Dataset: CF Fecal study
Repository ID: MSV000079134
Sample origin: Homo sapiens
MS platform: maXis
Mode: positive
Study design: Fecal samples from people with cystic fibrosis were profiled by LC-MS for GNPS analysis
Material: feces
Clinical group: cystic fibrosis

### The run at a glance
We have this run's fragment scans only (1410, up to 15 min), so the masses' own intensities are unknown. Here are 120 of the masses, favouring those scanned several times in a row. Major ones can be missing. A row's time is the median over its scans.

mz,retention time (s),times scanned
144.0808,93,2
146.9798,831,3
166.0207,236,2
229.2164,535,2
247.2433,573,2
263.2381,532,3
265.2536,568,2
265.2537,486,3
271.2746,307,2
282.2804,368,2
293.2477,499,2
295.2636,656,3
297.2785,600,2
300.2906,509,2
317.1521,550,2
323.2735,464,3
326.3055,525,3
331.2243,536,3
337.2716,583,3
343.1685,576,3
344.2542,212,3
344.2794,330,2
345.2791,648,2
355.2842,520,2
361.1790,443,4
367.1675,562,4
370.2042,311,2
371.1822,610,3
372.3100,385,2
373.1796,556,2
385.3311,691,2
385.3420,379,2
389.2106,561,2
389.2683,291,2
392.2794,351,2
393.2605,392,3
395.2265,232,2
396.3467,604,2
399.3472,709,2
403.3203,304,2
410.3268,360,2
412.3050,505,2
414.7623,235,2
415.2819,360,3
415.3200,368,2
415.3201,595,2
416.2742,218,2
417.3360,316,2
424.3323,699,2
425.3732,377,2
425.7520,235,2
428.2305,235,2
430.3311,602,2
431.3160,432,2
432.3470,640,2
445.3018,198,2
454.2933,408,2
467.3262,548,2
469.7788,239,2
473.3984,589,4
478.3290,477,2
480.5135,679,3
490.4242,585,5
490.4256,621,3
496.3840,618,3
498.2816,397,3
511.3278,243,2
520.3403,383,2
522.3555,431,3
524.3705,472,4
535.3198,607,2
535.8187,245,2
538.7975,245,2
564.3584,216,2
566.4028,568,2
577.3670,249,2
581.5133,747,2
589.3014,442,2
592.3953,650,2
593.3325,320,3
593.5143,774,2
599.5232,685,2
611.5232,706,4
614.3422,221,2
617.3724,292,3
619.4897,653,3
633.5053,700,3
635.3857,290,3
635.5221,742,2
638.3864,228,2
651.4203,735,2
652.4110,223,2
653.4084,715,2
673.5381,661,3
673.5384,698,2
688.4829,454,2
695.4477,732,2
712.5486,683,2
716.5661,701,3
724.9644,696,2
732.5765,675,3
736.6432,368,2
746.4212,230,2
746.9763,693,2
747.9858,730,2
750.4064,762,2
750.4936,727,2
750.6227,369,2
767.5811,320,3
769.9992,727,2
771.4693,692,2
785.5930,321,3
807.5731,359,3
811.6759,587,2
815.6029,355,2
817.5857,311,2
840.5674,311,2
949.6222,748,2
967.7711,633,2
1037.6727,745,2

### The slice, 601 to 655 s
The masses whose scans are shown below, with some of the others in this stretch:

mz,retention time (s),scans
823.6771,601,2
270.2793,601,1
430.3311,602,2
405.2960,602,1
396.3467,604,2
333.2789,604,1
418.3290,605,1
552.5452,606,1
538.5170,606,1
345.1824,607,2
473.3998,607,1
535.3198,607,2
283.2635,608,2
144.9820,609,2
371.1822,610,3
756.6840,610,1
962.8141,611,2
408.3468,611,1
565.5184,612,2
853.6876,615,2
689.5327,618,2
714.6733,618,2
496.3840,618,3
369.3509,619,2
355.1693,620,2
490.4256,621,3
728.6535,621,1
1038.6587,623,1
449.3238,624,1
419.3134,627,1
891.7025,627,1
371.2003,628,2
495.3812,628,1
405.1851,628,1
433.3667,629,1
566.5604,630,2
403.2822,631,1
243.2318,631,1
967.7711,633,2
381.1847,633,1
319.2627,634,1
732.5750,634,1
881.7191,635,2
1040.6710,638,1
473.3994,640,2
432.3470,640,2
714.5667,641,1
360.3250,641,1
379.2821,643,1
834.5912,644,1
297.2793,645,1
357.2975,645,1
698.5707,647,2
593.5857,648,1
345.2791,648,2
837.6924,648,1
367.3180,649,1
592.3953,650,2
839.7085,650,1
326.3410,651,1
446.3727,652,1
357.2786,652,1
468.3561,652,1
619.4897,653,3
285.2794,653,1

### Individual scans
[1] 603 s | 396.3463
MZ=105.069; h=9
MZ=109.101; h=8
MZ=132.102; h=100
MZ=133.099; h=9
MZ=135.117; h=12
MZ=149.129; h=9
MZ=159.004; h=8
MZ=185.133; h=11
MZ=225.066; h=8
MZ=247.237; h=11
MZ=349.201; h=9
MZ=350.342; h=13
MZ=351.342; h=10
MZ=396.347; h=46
Likely formula C24H45NO3 ([M+H]+, ion C24H46NO3+). (p = 0.87). Likely class: Carboxylic acids and derivatives.
Annotated peaks: m/z 105.069 C8H9+; m/z 109.101 C8H13+; m/z 132.102 C6H14NO2+; m/z 135.117 C10H15+; m/z 185.133 C14H17+; m/z 350.342 C23H44NO+; m/z 396.347 C24H46NO3+ precursor

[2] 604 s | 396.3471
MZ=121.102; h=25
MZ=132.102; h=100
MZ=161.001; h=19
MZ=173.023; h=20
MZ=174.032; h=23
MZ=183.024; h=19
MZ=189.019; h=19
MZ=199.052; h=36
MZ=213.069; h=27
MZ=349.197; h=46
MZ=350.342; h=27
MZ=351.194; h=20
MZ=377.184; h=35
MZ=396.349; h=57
Best ion formula, uncertain: C24H46NO3+.

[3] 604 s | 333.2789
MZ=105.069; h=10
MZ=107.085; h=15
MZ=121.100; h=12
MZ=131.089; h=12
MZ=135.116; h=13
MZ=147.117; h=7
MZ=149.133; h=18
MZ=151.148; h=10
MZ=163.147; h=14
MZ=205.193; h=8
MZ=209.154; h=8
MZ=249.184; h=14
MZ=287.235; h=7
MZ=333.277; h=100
The ion is C22H37O2+. (p = 1.00).
Annotated peaks: m/z 105.069 C8H9+; m/z 107.085 C8H11+; m/z 121.100 C9H13+; m/z 135.116 C10H15+; m/z 147.117 C11H15+; m/z 149.133 C11H17+; m/z 151.148 C11H19+; m/z 163.147 C12H19+; m/z 209.154 C13H21O2+; m/z 249.184 C16H25O2+; m/z 333.277 C22H37O2+ precursor

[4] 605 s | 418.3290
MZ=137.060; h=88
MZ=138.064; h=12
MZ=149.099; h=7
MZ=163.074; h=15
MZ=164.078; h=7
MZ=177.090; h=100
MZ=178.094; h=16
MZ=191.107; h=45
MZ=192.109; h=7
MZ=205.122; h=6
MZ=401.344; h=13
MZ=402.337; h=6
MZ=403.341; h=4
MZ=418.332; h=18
Appears at about the same time as scan 1, and the two masses fit one molecule, C24H45NO3, as [M+H]+ there and [M+Na]+ here. Going by this scan only: Best ion formula, uncertain: C26H44NO3+. This scan alone may not settle the call. (p = 0.83).
Annotated peaks: m/z 137.060 C8H9O2+; m/z 163.074 C10H11O2+; m/z 177.090 C11H13O2+; m/z 191.107 C12H15O2+; m/z 205.122 C13H17O2+; m/z 418.332 C26H44NO3+ precursor

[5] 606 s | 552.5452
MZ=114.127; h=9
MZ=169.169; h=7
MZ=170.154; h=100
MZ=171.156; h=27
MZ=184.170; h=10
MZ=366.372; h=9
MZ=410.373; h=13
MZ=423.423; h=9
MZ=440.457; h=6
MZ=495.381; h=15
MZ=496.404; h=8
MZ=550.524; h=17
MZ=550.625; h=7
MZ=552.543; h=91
Likely formula C34H69N3O2 ([M+H]+, ion C34H70N3O2+). (p = 0.76). Likely class: Fatty Acyls.
Chance of each structure for C34H69N3O2 [M+H]+: CCCCCCCCCCCCCCCCCCCC(=O)NCCCCNCCCNC(=O)CCCCCC (in silico) 12%; not listed 88%
Annotated peaks: m/z 114.127 C7H16N+; m/z 170.154 C10H20NO+; m/z 184.170 C11H22NO+; m/z 366.372 C24H48NO+; m/z 410.373 C24H48N3O2+; m/z 440.457 C27H58N3O+; m/z 552.543 C34H70N3O2+ precursor

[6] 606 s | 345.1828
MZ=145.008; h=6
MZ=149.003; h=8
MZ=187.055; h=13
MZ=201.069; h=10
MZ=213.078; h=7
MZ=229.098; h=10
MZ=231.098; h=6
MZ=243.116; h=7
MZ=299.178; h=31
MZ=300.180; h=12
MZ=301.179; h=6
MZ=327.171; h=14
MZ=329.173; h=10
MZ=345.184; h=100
Precursor loses H2O to 327.171.

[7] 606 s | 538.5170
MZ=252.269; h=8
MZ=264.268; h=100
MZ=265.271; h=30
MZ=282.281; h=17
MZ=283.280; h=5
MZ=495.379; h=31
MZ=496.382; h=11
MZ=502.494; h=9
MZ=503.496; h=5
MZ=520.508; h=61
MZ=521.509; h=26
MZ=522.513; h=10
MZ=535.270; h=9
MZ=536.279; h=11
[M+H]+ of Cer 18:1;O2/16:0, C34H67NO3 (rule-based lipid annotation). Double-bond positions are not determined.
Annotated peaks: m/z 252.269 C17H34N+; m/z 264.268 C18H34N+; m/z 520.508 C34H66NO2+

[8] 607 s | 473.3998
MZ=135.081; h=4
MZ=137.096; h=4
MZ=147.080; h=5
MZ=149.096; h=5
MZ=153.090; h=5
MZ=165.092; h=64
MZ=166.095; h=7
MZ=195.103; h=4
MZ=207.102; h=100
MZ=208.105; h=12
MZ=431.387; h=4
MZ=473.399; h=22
Formula C31H52O3, ion [M+H]+. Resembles alpha-TOCHOPHERYL ACETATE (CC(=O)Oc1c(C)c(C)c2c(c1C)CCC(C)(CCCC(C)CCCC(C)CCCC(C)C)O2) but not peak for peak; possibly an isomer. Chain isomers are possible. (Lipids and lipid-like molecules > Prenol lipids).
Annotated peaks: m/z 135.081 C9H11O+; m/z 137.096 C9H13O+; m/z 147.080 C10H11O+; m/z 149.096 C10H13O+; m/z 153.090 C9H13O2+; m/z 165.092 C10H13O2+; m/z 207.102 C12H15O3+; m/z 431.387 C29H51O2+; m/z 473.399 C31H53O3+ precursor

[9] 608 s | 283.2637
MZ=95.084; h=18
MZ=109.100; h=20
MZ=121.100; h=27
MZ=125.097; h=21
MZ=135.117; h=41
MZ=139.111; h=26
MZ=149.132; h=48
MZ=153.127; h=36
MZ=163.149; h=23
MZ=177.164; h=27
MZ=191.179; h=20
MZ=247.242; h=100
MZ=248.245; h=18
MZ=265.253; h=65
The ion is C18H35O2+. (p = 1.00).
Annotated peaks: m/z 109.100 C8H13+; m/z 121.100 C9H13+; m/z 125.097 C8H13O+; m/z 135.117 C10H15+; m/z 139.111 C9H15O+; m/z 149.132 C11H17+; m/z 153.127 C10H17O+; m/z 247.242 C18H31+; m/z 265.253 C18H33O+

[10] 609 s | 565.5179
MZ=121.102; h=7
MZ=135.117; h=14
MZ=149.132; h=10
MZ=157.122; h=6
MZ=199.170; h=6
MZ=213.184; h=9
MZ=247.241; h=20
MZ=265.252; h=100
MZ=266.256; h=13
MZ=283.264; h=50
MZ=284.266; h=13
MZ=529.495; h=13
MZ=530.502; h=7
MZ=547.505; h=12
The ion is C36H69O4+. (p = 1.00). Likely class: Fatty Acyls.
Annotated peaks: m/z 121.102 C9H13+; m/z 135.117 C10H15+; m/z 149.132 C11H17+; m/z 157.122 C9H17O2+; m/z 213.184 C13H25O2+; m/z 247.241 C18H31+; m/z 265.252 C18H33O+; m/z 283.264 C18H35O2+; m/z 529.495 C36H65O2+; m/z 547.505 C36H67O3+

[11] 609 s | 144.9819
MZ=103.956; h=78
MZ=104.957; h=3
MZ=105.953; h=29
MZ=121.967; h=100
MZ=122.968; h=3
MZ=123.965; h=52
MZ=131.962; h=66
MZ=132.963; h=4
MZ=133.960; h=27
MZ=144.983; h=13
Likely inorganic or metal-containing ion. (p = 0.80)

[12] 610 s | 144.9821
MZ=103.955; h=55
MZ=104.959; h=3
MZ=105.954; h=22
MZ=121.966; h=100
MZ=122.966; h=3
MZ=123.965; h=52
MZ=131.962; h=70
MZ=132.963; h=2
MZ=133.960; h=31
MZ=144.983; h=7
Likely inorganic or metal-containing ion. (p = 0.80)

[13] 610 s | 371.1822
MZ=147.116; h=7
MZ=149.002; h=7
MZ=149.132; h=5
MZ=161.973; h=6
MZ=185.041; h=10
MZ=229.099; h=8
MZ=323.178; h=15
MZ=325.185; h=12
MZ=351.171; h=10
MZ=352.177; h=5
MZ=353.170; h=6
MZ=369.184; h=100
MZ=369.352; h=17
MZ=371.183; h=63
Precursor loses CH4S to 323.178. By mass alone: 149.132 C11H17+.

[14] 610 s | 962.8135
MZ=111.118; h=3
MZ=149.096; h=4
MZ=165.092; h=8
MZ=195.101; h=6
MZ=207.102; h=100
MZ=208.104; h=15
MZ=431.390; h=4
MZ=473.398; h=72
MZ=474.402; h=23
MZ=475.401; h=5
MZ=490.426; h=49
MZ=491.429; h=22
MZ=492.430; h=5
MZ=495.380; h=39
Appears at about the same time as scan 8, and together they fit one molecule, C31H52O3, as [M+H]+ there and [2M+NH4]+ here. Tentatively alpha-TOCHOPHERYL ACETATE, CC(=O)Oc1c(C)c(C)c2c(c1C)CCC(C)(CCCC(C)CCCC(C)CCCC(C)C)O2 or a related isomer (C31H52O3, [2M+NH4]+). (p = 0.56). Likely class: Prenol lipids. Another ion of the same compound would help confirm this.
Annotated peaks: m/z 195.101 C11H15O3+; m/z 207.102 C12H15O3+; m/z 431.390 C29H51O2+; m/z 473.398 C31H53O3+; m/z 490.426 C31H56NO3+; m/z 495.380 C33H51O3+

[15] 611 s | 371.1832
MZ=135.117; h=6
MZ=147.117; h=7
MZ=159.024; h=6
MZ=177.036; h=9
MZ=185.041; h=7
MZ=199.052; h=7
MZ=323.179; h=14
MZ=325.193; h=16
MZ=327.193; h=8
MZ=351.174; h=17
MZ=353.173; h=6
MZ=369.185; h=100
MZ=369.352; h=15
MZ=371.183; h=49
Best ion formula, uncertain: C20H28NaO5+. Much of the strong signal is not assigned to this ion.

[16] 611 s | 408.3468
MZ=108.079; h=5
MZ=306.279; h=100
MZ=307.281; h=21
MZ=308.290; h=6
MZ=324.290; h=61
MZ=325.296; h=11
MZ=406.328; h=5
Best ion formula, uncertain: C25H46NO3+. (p = 0.78).
Annotated peaks: m/z 306.279 C20H36NO+; m/z 324.290 C20H38NO2+

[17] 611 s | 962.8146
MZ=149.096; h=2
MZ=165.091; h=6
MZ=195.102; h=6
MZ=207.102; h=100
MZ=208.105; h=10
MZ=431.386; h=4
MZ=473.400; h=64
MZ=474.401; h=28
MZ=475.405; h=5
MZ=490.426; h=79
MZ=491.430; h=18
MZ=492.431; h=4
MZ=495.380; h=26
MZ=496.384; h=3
Comes out with scan 8, and together they fit one molecule, C31H52O3, as [M+H]+ there and [2M+NH4]+ here. So this ion is probably C62H108NO6+.
Annotated peaks: m/z 165.091 C10H13O2+; m/z 195.102 C11H15O3+; m/z 207.102 C12H15O3+; m/z 473.400 C31H53O3+; m/z 490.426 C31H56NO3+; m/z 495.380 C33H51O3+

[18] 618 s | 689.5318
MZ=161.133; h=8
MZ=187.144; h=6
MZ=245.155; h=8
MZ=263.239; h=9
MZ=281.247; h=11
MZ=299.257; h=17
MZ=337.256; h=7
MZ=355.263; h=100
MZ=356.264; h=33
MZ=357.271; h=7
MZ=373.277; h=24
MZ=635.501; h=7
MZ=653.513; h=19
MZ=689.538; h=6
Likely formula C42H72O7 ([M+H]+, ion C42H73O7+). (p = 0.77).
Chance of each structure for C42H72O7 [M+H]+: CCCCCCC(O)CC=CCCCCCCCC(=O)OC1CCC2(C)C(C1)CC(O)C1C2CC(O)C2(C)C(C(C)CCC(=O)O)CCC12 (in silico) 11%; not listed 89%
Annotated peaks: m/z 161.133 C12H17+; m/z 245.155 C16H21O2+; m/z 281.247 C18H33O2+; m/z 299.257 C18H35O3+; m/z 355.263 C24H35O2+; m/z 635.501 C42H67O4+; m/z 653.513 C42H69O5+; m/z 689.538 C42H73O7+ precursor

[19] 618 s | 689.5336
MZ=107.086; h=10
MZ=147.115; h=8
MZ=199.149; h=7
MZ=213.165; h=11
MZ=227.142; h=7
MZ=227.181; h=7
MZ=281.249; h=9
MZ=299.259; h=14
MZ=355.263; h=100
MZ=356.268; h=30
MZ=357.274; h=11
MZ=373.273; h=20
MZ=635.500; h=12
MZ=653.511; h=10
Best ion formula, uncertain: C42H73O7+. (p = 0.78). Likely class: Steroids and steroid derivatives.
Annotated peaks: m/z 107.086 C8H11+; m/z 199.149 C15H19+; m/z 227.142 C16H19O+; m/z 299.259 C18H35O3+; m/z 355.263 C24H35O2+; m/z 373.273 C24H37O3+; m/z 635.500 C42H67O4+; m/z 653.511 C42H69O5+

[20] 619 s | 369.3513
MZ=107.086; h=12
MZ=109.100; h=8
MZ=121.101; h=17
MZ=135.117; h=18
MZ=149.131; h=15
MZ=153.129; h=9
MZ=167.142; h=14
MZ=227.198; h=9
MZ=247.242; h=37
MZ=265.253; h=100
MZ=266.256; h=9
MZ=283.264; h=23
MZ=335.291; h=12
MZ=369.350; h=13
By mass alone: 135.117 C10H15+, 121.101 C9H13+, 107.086 C8H11+.

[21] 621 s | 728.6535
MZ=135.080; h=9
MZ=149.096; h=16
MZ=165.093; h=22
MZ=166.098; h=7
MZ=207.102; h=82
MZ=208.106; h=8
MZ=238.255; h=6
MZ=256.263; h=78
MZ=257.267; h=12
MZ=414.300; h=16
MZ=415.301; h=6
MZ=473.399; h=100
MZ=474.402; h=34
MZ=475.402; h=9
Ranked ion formulas (unconfirmed): C47H86NO4+, score 0.56. If C47H86NO4+: assigned product ions: 473.399 C31H53O3+, 256.263 C16H34NO+, 207.102 C12H15O3+, 149.096 C10H13O+, 135.080 C9H11O+.

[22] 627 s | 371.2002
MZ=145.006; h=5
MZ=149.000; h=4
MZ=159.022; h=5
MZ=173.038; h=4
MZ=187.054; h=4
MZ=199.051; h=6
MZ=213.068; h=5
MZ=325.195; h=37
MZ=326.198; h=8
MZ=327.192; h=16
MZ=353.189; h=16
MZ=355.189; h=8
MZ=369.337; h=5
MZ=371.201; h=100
Precursor loses H2O to 353.189, CH2O2 to 325.195.

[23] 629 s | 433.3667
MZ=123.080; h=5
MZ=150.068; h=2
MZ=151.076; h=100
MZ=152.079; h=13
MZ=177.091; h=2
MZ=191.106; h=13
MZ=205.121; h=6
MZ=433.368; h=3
Likely formula C28H48O3 ([M+H]+, ion C28H49O3+). (p = 0.96). Likely class: Prenol lipids.
Annotated peaks: m/z 123.080 C8H11O+; m/z 151.076 C9H11O2+; m/z 191.106 C12H15O2+; m/z 205.121 C13H17O2+; m/z 433.368 C28H49O3+ precursor

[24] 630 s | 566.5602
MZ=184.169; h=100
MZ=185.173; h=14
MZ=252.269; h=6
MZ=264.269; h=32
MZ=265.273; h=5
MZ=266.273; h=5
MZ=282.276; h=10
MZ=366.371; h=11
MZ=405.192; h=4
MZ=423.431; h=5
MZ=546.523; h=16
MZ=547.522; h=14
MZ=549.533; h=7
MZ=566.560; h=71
Likely formula C35H71N3O2 ([M+H]+, ion C35H72N3O2+). This scan alone may not settle the call. (p = 0.77).
Chance of each structure for C35H71N3O2 [M+H]+: CCCCCCCCCCCCCCCCCCCC(=O)NCCCCNCCCNC(=O)CCCCCCC (in silico) 10%; not listed 90%
Annotated peaks: m/z 184.169 C11H22NO+; m/z 252.269 C17H34N+; m/z 264.269 C18H34N+; m/z 366.371 C24H48NO+; m/z 423.431 C27H55N2O+; m/z 549.533 C35H69N2O2+; m/z 566.560 C35H72N3O2+ precursor

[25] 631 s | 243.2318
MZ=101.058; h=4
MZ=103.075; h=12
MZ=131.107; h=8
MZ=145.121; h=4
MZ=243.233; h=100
Likely formula C15H30O2 ([M+H]+, ion C15H31O2+). (p = 0.84).
Annotated peaks: m/z 103.075 C5H11O2+; m/z 131.107 C7H15O2+; m/z 145.121 C8H17O2+; m/z 243.233 C15H31O2+ precursor

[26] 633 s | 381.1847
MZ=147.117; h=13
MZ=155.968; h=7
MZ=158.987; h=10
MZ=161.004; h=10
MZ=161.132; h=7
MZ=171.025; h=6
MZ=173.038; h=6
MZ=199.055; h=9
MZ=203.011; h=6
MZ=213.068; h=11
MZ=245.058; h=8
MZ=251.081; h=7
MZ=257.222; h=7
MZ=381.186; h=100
By mass alone: 161.132 C12H17+, 147.117 C11H15+.

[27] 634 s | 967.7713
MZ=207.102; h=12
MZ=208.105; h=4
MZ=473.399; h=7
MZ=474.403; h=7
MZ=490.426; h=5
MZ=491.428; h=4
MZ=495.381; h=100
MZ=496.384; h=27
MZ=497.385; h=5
The ion is C62H104NaO6+. (p = 0.94). Likely class: Prenol lipids.
Annotated peaks: m/z 207.102 C12H15O3+; m/z 491.428 C28H59O6+

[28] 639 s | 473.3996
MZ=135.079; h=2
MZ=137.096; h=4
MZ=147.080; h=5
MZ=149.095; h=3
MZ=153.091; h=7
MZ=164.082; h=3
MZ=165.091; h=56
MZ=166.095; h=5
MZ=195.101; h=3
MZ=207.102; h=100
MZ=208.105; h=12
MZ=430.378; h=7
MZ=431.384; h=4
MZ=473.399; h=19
Formula C31H52O3, ion [M+H]+. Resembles alpha-TOCHOPHERYL ACETATE (CC(=O)Oc1c(C)c(C)c2c(c1C)CCC(C)(CCCC(C)CCCC(C)CCCC(C)C)O2) but not peak for peak; possibly an isomer. Chain, branch and double-bond positions are not determined. Compound class: Lipids and lipid-like molecules / Prenol lipids.
Annotated peaks: m/z 137.096 C9H13O+; m/z 147.080 C10H11O+; m/z 149.095 C10H13O+; m/z 153.091 C9H13O2+; m/z 165.091 C10H13O2+; m/z 207.102 C12H15O3+; m/z 473.399 C31H53O3+ precursor

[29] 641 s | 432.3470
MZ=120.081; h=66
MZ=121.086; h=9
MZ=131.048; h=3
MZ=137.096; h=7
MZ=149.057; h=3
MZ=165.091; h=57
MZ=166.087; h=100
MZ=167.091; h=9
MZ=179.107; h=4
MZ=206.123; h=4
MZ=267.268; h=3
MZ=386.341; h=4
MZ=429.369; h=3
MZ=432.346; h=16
[M+H]+ of C27H45NO3: N-Stearoyl phenylalanine, CCCCCCCCCCCCCCCCCC(=O)NC(Cc1ccccc1)C(=O)O, or an isomer much like it. (p = 0.96). Likely class: Carboxylic acids and derivatives.
Annotated peaks: m/z 120.081 C8H10N+; m/z 137.096 C9H13O+; m/z 165.091 C10H13O2+; m/z 179.107 C11H15O2+; m/z 432.346 C27H46NO3+ precursor

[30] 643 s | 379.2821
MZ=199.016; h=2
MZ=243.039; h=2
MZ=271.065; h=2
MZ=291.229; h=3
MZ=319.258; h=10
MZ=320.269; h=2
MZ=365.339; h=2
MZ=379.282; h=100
The ion is C21H40NaO4+. Another ion of the same compound would help confirm this.

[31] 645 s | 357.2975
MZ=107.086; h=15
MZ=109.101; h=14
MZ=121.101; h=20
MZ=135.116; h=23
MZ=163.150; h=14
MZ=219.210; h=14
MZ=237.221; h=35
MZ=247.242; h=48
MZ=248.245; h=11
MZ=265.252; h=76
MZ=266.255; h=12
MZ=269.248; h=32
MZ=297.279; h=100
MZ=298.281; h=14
Likely formula C21H40O4 ([M+H]+, ion C21H41O4+). (p = 0.97).
Chance of each structure for C21H40O4 [M+H]+: methyl 10-acetyloxyoctadecanoate, CCCCCCCCC(CCCCCCCCC(=O)OC)OC(C)=O 7%; methyl 9-acetyloxyoctadecanoate, CCCCCCCCCC(CCCCCCCC(=O)OC)OC(C)=O 6%; methyl 3-acetyloxyoctadecanoate, CCCCCCCCCCCCCCCC(CC(=O)OC)OC(C)=O 5%; not listed 82%
Annotated peaks: m/z 107.086 C8H11+; m/z 109.101 C8H13+; m/z 121.101 C9H13+; m/z 135.116 C10H15+; m/z 237.221 C16H29O+; m/z 247.242 C18H31+; m/z 265.252 C18H33O+; m/z 269.248 C17H33O2+; m/z 297.279 C19H37O2+

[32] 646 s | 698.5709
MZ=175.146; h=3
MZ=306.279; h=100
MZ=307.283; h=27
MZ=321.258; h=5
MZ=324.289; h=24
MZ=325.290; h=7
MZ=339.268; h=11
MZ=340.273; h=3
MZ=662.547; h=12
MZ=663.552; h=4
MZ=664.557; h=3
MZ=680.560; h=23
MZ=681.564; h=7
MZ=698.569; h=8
Precursor loses H2O to 680.560, 2 H2O to 662.547.

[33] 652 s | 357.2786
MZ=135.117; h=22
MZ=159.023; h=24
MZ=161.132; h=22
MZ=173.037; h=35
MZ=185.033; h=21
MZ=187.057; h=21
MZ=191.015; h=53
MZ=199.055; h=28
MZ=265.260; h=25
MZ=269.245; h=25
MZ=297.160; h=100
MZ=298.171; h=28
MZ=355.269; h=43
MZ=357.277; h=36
The ion is C24H37O2+. Possibly formed in the source.

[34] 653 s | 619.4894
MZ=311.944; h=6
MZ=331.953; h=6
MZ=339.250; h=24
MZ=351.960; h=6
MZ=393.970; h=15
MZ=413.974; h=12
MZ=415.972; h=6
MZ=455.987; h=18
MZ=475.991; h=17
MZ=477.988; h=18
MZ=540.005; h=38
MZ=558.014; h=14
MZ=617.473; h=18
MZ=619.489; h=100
Best ion formula, uncertain: C36H68NaO6+. Another ion of the same compound would help confirm this.

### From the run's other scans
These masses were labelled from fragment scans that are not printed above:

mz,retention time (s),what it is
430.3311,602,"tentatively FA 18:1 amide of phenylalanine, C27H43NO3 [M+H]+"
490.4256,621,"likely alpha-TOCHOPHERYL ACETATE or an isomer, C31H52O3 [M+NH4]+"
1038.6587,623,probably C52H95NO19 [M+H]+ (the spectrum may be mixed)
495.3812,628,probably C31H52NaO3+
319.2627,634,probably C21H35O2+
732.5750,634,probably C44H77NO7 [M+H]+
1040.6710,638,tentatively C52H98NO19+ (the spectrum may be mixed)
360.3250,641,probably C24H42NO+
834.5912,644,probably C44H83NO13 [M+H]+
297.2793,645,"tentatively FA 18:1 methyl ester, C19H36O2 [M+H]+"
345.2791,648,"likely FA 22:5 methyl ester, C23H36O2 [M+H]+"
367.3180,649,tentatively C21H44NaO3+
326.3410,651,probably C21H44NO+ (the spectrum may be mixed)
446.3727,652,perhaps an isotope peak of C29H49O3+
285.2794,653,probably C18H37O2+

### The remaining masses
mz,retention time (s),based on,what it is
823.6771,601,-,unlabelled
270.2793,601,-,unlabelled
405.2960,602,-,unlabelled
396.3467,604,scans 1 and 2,probably C24H45NO3 [M+H]+
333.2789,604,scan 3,C22H37O2+
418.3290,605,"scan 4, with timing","tentatively C26H44NO3+, though it may just be [M+Na]+ of the molecule that gives 396.3467 (C24H45NO3)"
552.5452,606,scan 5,probably C34H69N3O2 [M+H]+
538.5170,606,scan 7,"Cer 18:1;O2/16:0, C34H67NO3 [M+H]+"
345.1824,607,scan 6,unlabelled
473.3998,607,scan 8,"tentatively alpha-TOCHOPHERYL ACETATE or an isomer, C31H52O3 [M+H]+"
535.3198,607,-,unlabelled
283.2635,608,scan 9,C18H35O2+
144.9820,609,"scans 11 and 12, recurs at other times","probably an inorganic or metal-containing ion (perhaps background, or a peak's tail)"
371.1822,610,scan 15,tentatively C20H28NaO5+ (the spectrum may be mixed)
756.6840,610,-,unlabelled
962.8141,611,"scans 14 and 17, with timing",probably [2M+NH4]+ of the molecule that gives 473.3998 (tentatively alpha-TOCHOPHERYL ACETATE or an isomer)
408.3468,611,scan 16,tentatively C25H46NO3+
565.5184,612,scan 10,C36H69O4+
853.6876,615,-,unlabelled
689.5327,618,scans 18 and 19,probably C42H72O7 [M+H]+
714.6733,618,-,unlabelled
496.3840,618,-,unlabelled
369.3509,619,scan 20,unlabelled
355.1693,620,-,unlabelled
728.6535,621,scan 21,unlabelled
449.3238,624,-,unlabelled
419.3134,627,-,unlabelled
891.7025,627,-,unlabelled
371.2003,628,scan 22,unlabelled
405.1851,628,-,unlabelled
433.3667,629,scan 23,probably C28H48O3 [M+H]+
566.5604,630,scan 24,probably C35H71N3O2 [M+H]+
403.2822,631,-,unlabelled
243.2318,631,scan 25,probably C15H30O2 [M+H]+
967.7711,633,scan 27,C62H104NaO6+
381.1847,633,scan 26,unlabelled
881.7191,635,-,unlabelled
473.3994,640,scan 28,"tentatively alpha-TOCHOPHERYL ACETATE or an isomer, C31H52O3 [M+H]+"
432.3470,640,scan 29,"N-Stearoyl phenylalanine or an isomer, C27H45NO3 [M+H]+"
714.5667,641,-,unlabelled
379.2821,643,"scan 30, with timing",probably [M+Na]+ of the molecule that gives 357.2975 (C21H40O4)
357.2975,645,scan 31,probably C21H40O4 [M+H]+
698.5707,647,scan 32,unlabelled
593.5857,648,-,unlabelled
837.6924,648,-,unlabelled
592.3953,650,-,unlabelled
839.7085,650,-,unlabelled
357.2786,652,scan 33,probably C24H37O2+
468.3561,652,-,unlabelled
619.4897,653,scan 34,tentatively C36H68NaO6+

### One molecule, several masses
- At 607 s, 2 masses probably come from one molecule, tentatively alpha-TOCHOPHERYL ACETATE or an isomer (C31H52O3): 473.3998 [M+H]+ and 962.8141 [2M+NH4]+.
- At 645 s, 2 masses probably come from one molecule, C21H40O4: 357.2975 [M+H]+ and 379.2821 [M+Na]+.